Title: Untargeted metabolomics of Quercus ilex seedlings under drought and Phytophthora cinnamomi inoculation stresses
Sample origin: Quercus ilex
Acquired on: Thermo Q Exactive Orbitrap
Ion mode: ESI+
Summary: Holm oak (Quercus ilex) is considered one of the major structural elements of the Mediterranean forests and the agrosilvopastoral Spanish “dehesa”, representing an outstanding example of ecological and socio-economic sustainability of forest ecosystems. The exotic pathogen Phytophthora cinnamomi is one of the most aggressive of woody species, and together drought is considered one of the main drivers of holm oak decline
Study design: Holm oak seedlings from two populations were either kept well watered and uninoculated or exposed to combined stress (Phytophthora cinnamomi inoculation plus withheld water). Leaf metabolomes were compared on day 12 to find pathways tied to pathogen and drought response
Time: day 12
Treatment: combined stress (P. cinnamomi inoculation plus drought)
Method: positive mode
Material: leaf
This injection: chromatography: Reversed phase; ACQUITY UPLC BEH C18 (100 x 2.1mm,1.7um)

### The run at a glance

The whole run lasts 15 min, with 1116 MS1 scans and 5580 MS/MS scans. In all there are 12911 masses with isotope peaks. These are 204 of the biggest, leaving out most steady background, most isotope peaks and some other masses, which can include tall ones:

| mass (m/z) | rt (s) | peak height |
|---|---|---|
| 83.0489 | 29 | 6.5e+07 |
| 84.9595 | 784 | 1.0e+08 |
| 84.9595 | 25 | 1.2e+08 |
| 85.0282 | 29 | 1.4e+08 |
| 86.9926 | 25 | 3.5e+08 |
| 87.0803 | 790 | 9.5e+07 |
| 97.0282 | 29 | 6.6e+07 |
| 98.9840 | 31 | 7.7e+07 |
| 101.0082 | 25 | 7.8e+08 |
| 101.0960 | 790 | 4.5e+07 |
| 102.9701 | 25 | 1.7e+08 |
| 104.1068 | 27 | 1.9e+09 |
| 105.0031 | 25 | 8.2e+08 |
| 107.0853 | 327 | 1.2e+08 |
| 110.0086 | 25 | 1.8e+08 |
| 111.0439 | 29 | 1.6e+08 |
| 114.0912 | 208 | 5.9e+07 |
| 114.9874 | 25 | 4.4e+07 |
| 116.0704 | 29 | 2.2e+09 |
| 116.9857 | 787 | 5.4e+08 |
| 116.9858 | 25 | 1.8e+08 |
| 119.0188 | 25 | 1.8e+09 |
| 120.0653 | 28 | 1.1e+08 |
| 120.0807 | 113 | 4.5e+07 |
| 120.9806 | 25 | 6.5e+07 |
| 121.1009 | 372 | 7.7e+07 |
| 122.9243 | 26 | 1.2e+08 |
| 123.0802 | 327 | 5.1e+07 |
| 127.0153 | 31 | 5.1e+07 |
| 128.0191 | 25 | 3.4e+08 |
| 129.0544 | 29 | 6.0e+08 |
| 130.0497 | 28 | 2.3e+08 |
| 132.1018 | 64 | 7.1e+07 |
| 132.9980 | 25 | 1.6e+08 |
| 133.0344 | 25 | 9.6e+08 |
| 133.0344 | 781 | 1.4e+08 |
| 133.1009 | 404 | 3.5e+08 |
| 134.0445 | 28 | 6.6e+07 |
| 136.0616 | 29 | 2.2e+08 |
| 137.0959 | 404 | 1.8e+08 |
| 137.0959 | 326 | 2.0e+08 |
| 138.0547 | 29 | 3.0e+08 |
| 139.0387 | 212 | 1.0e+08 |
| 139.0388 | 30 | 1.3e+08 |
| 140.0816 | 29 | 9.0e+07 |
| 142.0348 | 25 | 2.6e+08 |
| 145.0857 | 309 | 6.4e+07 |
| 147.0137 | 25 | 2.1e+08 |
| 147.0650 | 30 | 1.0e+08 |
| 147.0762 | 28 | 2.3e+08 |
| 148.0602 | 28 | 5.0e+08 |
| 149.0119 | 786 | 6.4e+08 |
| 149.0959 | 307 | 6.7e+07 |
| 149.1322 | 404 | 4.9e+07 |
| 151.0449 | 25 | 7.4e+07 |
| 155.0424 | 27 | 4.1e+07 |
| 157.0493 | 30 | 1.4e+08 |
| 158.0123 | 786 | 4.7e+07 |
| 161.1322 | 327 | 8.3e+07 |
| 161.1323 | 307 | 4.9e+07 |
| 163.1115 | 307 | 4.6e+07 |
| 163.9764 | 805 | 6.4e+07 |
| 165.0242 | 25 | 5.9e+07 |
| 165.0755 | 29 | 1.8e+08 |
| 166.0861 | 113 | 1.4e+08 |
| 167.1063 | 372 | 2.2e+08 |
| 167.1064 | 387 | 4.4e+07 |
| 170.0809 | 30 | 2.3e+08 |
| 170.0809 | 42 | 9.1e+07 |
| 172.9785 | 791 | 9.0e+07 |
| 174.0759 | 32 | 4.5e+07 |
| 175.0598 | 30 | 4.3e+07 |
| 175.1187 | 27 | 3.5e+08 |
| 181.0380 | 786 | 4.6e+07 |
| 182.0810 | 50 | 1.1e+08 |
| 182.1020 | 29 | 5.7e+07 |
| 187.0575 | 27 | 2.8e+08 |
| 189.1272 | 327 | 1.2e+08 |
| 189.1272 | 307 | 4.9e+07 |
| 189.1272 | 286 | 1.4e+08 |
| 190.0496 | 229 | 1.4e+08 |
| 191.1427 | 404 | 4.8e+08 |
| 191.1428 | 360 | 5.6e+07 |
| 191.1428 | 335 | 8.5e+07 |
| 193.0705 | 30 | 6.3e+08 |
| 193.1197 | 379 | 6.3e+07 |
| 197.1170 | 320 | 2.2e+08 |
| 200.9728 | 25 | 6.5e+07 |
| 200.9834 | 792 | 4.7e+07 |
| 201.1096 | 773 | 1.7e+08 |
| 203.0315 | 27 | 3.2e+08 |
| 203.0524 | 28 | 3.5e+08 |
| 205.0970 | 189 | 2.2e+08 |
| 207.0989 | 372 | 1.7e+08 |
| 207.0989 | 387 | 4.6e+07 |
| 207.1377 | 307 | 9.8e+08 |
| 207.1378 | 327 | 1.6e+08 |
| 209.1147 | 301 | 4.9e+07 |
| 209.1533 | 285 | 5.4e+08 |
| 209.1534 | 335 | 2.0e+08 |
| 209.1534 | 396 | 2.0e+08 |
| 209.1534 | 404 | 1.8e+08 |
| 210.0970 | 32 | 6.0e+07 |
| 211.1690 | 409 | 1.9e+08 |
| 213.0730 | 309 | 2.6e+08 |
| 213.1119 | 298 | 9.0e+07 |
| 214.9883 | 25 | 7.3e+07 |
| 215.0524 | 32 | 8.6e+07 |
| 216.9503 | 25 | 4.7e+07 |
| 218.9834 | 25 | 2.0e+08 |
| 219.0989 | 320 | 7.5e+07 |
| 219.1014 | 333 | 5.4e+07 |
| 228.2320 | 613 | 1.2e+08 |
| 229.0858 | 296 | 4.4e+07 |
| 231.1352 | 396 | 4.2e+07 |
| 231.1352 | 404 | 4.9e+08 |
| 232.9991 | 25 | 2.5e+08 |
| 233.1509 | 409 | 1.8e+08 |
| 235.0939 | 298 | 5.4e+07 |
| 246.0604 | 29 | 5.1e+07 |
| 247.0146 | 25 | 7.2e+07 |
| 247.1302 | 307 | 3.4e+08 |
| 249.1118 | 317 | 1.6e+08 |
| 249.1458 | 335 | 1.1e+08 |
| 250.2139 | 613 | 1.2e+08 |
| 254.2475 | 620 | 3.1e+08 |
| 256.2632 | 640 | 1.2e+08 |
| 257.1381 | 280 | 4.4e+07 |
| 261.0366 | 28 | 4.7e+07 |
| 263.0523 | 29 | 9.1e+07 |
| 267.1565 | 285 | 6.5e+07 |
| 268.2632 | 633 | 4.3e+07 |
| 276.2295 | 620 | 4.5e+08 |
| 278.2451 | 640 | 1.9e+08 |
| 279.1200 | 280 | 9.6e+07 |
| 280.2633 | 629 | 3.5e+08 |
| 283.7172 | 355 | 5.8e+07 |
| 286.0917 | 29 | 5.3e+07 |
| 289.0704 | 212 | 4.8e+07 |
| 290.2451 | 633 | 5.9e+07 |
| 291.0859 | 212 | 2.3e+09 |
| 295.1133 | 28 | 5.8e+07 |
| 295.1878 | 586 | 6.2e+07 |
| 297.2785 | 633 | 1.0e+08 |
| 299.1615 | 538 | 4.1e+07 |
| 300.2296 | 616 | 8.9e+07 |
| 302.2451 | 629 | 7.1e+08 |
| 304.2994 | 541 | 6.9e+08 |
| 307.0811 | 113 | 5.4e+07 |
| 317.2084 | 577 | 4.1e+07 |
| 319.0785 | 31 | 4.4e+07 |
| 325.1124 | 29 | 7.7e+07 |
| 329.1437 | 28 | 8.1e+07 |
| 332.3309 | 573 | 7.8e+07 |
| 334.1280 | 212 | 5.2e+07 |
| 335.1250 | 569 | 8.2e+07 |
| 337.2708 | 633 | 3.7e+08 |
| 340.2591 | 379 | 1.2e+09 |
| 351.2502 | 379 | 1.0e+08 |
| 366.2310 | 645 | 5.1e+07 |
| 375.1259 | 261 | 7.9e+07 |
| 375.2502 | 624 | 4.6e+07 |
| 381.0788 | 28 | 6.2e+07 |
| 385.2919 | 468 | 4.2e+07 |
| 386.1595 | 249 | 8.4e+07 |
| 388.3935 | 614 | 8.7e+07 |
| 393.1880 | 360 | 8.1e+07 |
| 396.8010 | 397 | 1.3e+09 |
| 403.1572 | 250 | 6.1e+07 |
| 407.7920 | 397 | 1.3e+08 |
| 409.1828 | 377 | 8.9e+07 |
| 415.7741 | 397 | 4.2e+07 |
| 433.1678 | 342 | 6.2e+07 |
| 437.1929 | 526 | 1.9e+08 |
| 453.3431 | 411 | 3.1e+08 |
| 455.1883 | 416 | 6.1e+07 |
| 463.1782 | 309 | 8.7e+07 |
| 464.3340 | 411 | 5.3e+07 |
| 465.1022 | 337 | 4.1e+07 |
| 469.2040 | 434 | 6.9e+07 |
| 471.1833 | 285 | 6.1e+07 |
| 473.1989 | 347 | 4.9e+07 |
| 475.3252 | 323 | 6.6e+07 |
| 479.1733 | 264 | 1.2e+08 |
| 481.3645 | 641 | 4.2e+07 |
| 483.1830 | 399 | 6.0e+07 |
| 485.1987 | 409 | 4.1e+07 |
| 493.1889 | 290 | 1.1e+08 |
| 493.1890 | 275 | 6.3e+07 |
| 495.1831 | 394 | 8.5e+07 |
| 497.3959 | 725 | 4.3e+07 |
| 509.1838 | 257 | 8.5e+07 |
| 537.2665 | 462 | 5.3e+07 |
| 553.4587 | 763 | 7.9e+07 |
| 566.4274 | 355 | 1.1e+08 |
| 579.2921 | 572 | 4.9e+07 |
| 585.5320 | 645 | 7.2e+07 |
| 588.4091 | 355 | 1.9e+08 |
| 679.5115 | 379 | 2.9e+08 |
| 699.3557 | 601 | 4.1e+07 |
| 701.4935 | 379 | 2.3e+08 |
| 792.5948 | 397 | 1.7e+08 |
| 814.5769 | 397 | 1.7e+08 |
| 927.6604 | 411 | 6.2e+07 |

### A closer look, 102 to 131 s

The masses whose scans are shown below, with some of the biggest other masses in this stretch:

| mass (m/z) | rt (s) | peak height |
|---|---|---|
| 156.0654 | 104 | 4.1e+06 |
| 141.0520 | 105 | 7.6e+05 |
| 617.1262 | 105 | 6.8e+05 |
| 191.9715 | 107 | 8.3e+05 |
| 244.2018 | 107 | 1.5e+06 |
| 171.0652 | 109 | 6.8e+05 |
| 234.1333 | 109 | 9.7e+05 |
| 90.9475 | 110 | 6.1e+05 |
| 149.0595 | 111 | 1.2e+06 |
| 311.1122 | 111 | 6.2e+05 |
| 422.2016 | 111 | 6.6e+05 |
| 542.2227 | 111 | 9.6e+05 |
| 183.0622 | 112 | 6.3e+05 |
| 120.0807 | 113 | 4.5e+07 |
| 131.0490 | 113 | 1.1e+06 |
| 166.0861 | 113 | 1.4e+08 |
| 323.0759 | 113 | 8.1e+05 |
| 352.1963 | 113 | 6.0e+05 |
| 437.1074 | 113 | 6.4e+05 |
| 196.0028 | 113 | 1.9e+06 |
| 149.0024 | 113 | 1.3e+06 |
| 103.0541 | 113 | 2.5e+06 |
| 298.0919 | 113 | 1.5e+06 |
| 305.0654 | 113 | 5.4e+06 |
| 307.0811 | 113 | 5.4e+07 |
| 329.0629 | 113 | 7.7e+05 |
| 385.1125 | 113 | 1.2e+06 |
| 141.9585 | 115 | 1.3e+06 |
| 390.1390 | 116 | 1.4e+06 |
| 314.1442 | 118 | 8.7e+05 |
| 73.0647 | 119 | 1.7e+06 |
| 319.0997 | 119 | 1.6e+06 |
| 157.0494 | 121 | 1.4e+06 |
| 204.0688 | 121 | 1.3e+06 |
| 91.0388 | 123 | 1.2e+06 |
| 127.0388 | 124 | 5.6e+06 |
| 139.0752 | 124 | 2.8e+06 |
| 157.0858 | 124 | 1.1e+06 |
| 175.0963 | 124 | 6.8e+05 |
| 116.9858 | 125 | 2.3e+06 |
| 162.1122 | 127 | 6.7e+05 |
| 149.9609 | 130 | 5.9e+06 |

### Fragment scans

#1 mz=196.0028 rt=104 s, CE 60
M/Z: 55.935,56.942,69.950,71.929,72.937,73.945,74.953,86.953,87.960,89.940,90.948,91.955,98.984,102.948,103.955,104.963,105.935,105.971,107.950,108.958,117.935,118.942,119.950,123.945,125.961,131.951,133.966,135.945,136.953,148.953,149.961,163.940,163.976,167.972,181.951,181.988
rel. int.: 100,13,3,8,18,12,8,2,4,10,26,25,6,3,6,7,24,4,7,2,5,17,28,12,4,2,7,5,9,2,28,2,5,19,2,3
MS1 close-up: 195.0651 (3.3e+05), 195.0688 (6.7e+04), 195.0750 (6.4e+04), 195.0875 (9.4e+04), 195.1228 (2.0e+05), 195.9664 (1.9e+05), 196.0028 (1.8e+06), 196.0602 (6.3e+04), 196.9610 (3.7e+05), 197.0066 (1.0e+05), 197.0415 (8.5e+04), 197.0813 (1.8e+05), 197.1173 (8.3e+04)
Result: Likely inorganic or metal-containing ion. (p = 0.80)

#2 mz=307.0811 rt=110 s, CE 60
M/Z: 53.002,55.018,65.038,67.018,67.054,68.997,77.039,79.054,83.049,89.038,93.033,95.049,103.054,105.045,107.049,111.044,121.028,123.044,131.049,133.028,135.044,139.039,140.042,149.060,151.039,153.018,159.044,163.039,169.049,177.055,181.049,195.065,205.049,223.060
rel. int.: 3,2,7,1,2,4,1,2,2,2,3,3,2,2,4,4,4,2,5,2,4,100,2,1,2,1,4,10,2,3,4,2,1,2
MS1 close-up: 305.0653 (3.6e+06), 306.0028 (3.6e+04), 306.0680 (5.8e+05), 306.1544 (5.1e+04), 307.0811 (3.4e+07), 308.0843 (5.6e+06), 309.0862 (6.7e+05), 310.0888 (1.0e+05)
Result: Level 3: C15H14O7 | [M+H]+ | Epigallocatechin or isomer | Oc1c(O)cc(C2Oc3cc(O)cc(O)c3CC2O)cc1O. Compound class: Phenylpropanoids and polyketides / Flavonoids.
Assigned peaks: 223.060 C11H11O5+ loss of C4H4O2; 205.049 C11H9O4+; 195.065 C10H11O4+; 181.049 C9H9O4+; 177.055 C10H9O3+; 169.049 C8H9O4+; 163.039 C9H7O3+; 159.044 C10H7O2+; 151.039 C8H7O3+; 149.060 C9H9O2+; 139.039 C7H7O3+; 135.044 C8H7O2+; 133.028 C8H5O2+; 123.044 C7H7O2+; 111.044 C6H7O2+; 95.049 C6H7O+

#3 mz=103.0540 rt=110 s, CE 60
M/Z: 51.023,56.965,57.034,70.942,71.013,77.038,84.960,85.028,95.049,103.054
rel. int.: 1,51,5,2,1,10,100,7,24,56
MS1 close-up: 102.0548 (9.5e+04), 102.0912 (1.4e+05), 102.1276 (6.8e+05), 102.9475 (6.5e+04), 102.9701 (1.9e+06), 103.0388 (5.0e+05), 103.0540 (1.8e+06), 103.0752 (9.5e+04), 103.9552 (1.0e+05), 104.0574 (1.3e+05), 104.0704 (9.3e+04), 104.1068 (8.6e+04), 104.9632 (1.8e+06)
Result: The ion is C8H7+. Possibly formed in the source. Some main peaks are unassigned, so the spectrum may be mixed. The spectrum may be mixed.

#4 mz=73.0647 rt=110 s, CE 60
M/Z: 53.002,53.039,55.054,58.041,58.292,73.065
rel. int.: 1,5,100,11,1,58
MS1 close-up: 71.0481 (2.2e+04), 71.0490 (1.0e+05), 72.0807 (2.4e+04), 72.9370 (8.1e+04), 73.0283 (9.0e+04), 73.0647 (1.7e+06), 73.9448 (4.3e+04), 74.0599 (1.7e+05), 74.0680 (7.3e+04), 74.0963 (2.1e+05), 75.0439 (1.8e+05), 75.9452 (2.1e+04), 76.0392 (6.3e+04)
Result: Ion C4H9O+, likely [M+H]+ of C4H8O; structure open. (p = 0.95). Class: Organooxygen compounds.
Structure candidates for C4H8O [M+H]+, most likely first: 0.30 Butanone, CCC(C)=O; 0.11 2-methylpropanal, CC(C)C=O; 0.59 something else
Assigned peaks: 73.065 C4H9O+ precursor; 55.054 C4H7+ loss of H2O

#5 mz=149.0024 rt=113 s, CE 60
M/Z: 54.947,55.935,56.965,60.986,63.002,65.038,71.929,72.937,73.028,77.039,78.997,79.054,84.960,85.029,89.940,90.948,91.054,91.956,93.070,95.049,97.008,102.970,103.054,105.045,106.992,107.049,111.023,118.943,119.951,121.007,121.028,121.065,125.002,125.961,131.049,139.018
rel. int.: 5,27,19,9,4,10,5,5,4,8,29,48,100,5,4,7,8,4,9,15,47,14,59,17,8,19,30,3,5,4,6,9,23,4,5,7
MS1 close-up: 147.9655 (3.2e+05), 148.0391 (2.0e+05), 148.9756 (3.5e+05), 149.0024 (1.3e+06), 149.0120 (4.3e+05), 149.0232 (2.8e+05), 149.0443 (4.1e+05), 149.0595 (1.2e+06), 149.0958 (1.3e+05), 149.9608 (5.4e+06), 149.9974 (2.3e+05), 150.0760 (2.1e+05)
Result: Unassigned. The spectrum may be mixed.

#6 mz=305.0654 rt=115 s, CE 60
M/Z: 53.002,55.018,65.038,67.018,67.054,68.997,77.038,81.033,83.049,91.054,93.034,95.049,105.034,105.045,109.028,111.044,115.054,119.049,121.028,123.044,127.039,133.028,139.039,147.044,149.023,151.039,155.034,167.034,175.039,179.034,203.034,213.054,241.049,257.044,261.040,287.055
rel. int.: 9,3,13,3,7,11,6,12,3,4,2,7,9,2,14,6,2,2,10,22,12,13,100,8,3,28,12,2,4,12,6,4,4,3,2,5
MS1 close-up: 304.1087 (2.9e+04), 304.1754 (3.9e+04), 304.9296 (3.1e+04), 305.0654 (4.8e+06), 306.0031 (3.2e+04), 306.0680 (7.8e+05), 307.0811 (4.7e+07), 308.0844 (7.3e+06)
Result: Ion C15H13O7+, likely [M+H]+ of C15H12O7; structure open. (p = 0.93).
Assigned peaks: 287.055 C15H11O6+ loss of H2O; 241.049 C14H9O4+ loss of CH2O2 + H2O; 203.034 C11H7O4+; 179.034 C9H7O4+; 175.039 C10H7O3+; 155.034 C7H7O4+; 151.039 C8H7O3+; 147.044 C9H7O2+; 139.039 C7H7O3+; 133.028 C8H5O2+; 127.039 C6H7O3+; 123.044 C7H7O2+; 121.028 C7H5O2+; 111.044 C6H7O2+; 109.028 C6H5O2+; 105.034 C7H5O+; 95.049 C6H7O+; 91.054 C7H7+; 81.033 C5H5O+; 77.038 C6H5+; 68.997 C3HO2+; 67.054 C5H7+; 65.038 C5H5+; 53.002 C3HO+

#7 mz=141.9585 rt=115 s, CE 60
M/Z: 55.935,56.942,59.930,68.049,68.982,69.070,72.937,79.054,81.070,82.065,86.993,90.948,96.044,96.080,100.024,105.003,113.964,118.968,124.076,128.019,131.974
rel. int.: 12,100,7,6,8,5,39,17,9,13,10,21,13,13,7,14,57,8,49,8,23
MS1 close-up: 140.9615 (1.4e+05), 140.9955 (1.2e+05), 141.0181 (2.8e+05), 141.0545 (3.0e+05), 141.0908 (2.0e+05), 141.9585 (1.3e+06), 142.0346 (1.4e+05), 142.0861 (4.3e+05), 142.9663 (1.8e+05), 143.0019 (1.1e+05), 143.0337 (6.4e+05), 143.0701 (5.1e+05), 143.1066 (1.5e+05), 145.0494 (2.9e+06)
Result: Losses from the precursor: CO to 113.964.

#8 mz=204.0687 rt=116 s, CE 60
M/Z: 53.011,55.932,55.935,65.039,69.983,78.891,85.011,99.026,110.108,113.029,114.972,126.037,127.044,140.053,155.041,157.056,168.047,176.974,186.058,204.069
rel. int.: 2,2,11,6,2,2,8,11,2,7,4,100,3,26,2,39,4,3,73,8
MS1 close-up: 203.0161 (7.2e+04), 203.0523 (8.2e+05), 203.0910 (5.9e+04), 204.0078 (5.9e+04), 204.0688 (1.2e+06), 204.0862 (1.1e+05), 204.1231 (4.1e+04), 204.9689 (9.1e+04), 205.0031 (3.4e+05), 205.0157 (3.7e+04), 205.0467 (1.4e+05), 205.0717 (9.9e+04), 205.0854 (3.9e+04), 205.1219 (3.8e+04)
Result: Ion formula probably C8H14NO3S+. (p = 0.74).
Assigned peaks: 204.069 C8H14NO3S+ precursor; 186.058 C8H12NO2S+ loss of H2O; 140.053 C7H10NS+ loss of CH2O2 + H2O; 126.037 C6H8NS+ loss of C2H6O3; 99.026 C5H7S+; 85.011 C4H5S+; 65.039 C5H5+

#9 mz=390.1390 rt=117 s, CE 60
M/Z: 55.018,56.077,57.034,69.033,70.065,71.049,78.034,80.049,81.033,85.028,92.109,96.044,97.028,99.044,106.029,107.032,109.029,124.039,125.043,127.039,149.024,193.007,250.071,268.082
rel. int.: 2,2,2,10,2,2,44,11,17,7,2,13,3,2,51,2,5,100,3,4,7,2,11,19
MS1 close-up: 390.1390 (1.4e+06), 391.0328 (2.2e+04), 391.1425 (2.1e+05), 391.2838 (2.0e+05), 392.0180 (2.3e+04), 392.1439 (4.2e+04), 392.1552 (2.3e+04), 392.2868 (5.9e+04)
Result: Ion C16H24NO10+, likely [M+H]+ of C16H23NO10; structure open. (p = 0.97).
Structure candidates for C16H23NO10 [M+H]+, most likely first: 0.22 O=C(OCC1OC(OCC(O)C(O)CO)C(O)C(O)C1O)c1cccnc1 (in silico); 0.78 something else
Assigned peaks: 268.082 C12H14NO6+; 149.024 C8H5O3+; 124.039 C6H6NO2+; 109.029 C6H5O2+; 106.029 C6H4NO+; 96.044 C5H6NO+; 85.028 C4H5O2+; 81.033 C5H5O+; 80.049 C5H6N+; 78.034 C5H4N+; 69.033 C4H5O+

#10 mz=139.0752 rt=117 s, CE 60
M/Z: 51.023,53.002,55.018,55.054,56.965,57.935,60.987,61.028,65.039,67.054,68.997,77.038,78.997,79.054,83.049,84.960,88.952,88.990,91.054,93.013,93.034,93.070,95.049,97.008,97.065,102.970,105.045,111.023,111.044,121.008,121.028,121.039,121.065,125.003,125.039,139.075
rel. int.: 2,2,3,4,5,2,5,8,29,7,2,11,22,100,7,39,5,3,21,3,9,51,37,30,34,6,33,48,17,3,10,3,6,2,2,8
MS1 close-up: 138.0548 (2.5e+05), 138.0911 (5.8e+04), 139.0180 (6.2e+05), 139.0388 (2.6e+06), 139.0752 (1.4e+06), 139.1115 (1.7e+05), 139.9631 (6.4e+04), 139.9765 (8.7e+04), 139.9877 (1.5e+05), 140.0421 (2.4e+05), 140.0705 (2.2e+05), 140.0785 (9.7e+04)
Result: The ion is C8H11O2+. (p = 1.00).
Assigned peaks: 139.075 C8H11O2+ precursor; 121.065 C8H9O+ loss of H2O; 111.044 C6H7O2+ loss of C2H4; 97.065 C6H9O+ loss of C2H2O; 95.049 C6H7O+ loss of C2H4O; 93.070 C7H9+ loss of CH2O2; 93.034 C6H5O+ loss of C2H6O; 91.054 C7H7+ loss of CH4O2; 83.049 C5H7O+ loss of C3H4O; 79.054 C6H7+ loss of C2H4O2; 77.038 C6H5+ loss of C2H6O2; 67.054 C5H7+ loss of C3H4O2; 65.039 C5H5+ loss of C3H6O2; 61.028 C2H5O2+ loss of C6H6; 55.054 C4H7+ loss of C4H4O2

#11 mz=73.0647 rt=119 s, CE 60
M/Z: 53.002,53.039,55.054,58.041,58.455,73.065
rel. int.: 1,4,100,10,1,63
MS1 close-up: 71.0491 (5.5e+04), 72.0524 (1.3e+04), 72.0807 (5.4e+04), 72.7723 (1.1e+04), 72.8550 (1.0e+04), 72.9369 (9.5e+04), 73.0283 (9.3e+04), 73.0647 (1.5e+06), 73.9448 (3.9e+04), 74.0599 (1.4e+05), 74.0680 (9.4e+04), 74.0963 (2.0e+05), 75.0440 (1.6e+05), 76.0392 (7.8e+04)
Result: Ion C4H9O+, likely [M+H]+ of C4H8O; structure open. (p = 0.95). Class: Organooxygen compounds.
Structure candidates for C4H8O [M+H]+, most likely first: 0.30 Butanone, CCC(C)=O; 0.11 2-methylpropanal, CC(C)C=O; 0.59 something else
Assigned peaks: 73.065 C4H9O+ precursor; 55.054 C4H7+ loss of H2O

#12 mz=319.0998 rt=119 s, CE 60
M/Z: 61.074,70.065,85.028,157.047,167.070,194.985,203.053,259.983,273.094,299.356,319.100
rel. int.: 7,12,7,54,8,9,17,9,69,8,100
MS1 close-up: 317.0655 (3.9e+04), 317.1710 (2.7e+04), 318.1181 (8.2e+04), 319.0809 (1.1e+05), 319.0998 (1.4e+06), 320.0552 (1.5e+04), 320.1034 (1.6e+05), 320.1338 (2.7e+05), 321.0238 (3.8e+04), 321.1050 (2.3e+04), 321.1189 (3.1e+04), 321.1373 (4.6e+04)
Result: Losses from the precursor: CH2O2 to 273.094, C6H10O5 to 157.047. Fragments with one fitting formula: 85.028 C4H5O2+, 70.065 C4H8N+. Possible markers: 70.065 (proline immonium).

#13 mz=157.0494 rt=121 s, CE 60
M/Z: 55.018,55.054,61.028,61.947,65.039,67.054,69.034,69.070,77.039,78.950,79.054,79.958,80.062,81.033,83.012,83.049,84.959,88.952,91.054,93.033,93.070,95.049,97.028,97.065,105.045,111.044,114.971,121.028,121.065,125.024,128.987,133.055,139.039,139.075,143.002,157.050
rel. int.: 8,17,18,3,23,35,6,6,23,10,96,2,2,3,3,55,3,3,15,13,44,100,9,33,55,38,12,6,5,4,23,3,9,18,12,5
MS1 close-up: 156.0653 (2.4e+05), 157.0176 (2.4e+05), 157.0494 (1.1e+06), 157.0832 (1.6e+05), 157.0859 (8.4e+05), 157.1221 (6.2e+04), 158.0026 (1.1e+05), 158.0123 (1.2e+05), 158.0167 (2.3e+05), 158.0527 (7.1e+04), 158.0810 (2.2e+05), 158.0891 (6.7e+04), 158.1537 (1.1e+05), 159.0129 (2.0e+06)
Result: The ion is C7H9O4+. Possibly formed in the source. (p = 1.00).
Assigned peaks: 157.050 C7H9O4+ precursor; 139.039 C7H7O3+ loss of H2O; 121.028 C7H5O2+ loss of 2 H2O; 111.044 C6H7O2+ loss of CH2O2; 97.028 C5H5O2+ loss of C2H4O2; 95.049 C6H7O+ loss of CH2O3; 93.033 C6H5O+ loss of CH2O2 + H2O; 83.049 C5H7O+ loss of C2H2O3; 79.054 C6H7+ loss of CH2O4; 77.039 C6H5+ loss of CH4O4; 69.070 C5H9+ loss of C2O4; 69.034 C4H5O+ loss of C3H4O3; 67.054 C5H7+ loss of C2H2O4; 65.039 C5H5+ loss of C2H4O4; 61.028 C2H5O2+ loss of C5H4O2; 55.054 C4H7+; 55.018 C3H3O+

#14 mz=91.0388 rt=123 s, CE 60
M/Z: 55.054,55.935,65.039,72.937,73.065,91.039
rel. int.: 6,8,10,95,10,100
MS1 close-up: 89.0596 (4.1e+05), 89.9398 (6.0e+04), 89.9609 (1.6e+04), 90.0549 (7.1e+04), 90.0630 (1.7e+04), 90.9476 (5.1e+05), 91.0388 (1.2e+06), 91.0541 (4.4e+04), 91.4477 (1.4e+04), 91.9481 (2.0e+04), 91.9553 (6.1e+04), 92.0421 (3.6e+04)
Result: Ion C3H7O3+, likely [M+H]+ of C3H6O3; structure open.

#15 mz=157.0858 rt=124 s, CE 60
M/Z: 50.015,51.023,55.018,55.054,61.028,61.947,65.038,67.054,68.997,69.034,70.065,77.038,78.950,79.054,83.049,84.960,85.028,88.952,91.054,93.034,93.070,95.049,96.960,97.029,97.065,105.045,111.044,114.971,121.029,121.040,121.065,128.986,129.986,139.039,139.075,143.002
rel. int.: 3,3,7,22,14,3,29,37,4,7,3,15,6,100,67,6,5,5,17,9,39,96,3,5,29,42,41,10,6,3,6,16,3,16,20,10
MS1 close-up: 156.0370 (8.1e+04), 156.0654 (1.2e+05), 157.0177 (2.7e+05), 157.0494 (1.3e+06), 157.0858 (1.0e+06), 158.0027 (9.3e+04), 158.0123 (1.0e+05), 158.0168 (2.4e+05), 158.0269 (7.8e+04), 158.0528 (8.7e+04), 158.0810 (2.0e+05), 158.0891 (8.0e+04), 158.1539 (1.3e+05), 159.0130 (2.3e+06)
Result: Ion C8H13O3+, likely [M+H]+ of C8H12O3; structure open. (p = 0.92).
Assigned peaks: 139.075 C8H11O2+ loss of H2O; 121.065 C8H9O+ loss of 2 H2O; 111.044 C6H7O2+ loss of C2H6O; 97.065 C6H9O+ loss of C2H4O2; 97.029 C5H5O2+ loss of C3H8O; 95.049 C6H7O+ loss of C2H6O2; 93.070 C7H9+ loss of CH2O2 + H2O; 93.034 C6H5O+; 91.054 C7H7+; 85.028 C4H5O2+ loss of C4H8O; 83.049 C5H7O+ loss of C3H6O2; 79.054 C6H7+ loss of C2H6O3; 77.038 C6H5+; 69.034 C4H5O+ loss of C4H8O2; 68.997 C3HO2+ loss of C5H12O; 67.054 C5H7+ loss of C3H6O3; 65.038 C5H5+ loss of C3H8O3; 61.028 C2H5O2+ loss of C6H8O; 55.054 C4H7+; 55.018 C3H3O+

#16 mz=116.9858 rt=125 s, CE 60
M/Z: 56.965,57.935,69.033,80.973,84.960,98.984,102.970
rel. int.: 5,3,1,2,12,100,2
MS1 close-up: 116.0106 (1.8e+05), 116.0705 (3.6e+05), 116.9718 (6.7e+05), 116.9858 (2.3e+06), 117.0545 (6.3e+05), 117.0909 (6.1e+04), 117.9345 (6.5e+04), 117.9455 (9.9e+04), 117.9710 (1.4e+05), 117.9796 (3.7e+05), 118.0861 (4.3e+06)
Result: Likely inorganic or metal-containing ion. (p = 0.80)

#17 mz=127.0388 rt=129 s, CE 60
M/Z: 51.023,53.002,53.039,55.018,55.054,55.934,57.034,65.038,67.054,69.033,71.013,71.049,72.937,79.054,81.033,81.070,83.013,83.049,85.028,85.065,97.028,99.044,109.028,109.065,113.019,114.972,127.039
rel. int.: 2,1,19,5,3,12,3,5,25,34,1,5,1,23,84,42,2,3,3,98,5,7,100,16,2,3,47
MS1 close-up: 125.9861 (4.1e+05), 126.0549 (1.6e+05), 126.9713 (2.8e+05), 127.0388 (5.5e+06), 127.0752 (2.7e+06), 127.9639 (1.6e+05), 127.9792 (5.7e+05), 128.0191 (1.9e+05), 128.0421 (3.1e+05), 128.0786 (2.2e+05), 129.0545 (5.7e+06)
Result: The ion is C6H7O3+. Possibly formed in the source. (p = 0.99).
Assigned peaks: 127.039 C6H7O3+ precursor; 109.028 C6H5O2+ loss of H2O; 99.044 C5H7O2+ loss of CO; 97.028 C5H5O2+ loss of CH2O; 81.033 C5H5O+ loss of CH2O2; 71.049 C4H7O+ loss of C2O2; 69.033 C4H5O+ loss of C2H2O2; 65.038 C5H5+ loss of CH2O3; 55.018 C3H3O+ loss of C3H4O2; 53.039 C4H5+ loss of C2H2O3

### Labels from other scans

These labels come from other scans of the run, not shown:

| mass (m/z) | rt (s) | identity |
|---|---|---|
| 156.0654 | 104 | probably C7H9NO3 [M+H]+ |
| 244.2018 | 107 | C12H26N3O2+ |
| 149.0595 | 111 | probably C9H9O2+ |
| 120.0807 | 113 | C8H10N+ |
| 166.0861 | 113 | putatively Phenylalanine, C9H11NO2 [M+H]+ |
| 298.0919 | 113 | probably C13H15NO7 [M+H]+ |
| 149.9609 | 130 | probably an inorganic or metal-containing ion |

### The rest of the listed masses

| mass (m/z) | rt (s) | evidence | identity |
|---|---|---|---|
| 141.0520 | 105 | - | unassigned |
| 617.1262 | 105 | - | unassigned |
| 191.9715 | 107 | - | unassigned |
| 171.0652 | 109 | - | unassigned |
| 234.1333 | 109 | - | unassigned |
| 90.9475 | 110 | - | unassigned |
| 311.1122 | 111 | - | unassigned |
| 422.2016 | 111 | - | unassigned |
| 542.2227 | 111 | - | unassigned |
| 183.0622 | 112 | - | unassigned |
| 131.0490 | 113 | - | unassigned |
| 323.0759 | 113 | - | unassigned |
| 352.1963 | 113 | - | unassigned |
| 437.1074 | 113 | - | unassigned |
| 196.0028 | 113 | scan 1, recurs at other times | probably an inorganic or metal-containing ion (perhaps background, or a peak's tail) |
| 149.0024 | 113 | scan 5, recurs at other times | unassigned (perhaps background, or a peak's tail) |
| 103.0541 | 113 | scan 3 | probably C8H7+ (the spectrum may be mixed) |
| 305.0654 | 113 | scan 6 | probably C15H12O7 [M+H]+ |
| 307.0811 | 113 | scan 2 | tentatively Epigallocatechin or an isomer, C15H14O7 [M+H]+ |
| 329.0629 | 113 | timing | probably [M+Na]+ of the molecule that gives 307.0811 (tentatively Epigallocatechin or an isomer) |
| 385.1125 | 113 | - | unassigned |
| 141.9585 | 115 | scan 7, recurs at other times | unassigned (perhaps background, or a peak's tail) |
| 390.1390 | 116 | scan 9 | probably C16H23NO10 [M+H]+ |
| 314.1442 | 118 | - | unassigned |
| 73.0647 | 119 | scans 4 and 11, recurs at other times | probably C4H8O [M+H]+ (perhaps background, or a peak's tail) |
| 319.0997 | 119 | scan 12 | unassigned |
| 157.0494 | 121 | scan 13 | C7H9O4+ |
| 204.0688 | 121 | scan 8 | tentatively C8H14NO3S+ |
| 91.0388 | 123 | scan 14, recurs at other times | probably C3H6O3 [M+H]+ (perhaps background, or a peak's tail) |
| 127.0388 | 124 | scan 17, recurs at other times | C6H7O3+ (perhaps background, or a peak's tail) |
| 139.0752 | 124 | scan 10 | C8H11O2+ |
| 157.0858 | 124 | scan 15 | probably C8H12O3 [M+H]+ |
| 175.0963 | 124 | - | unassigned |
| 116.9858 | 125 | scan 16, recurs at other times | probably an inorganic or metal-containing ion (perhaps background, or a peak's tail) |
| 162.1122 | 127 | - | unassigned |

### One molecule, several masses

- At 113 s, 2 masses probably come from one molecule, tentatively Epigallocatechin or an isomer (C15H14O7): 307.0811 [M+H]+ and 329.0629 [M+Na]+.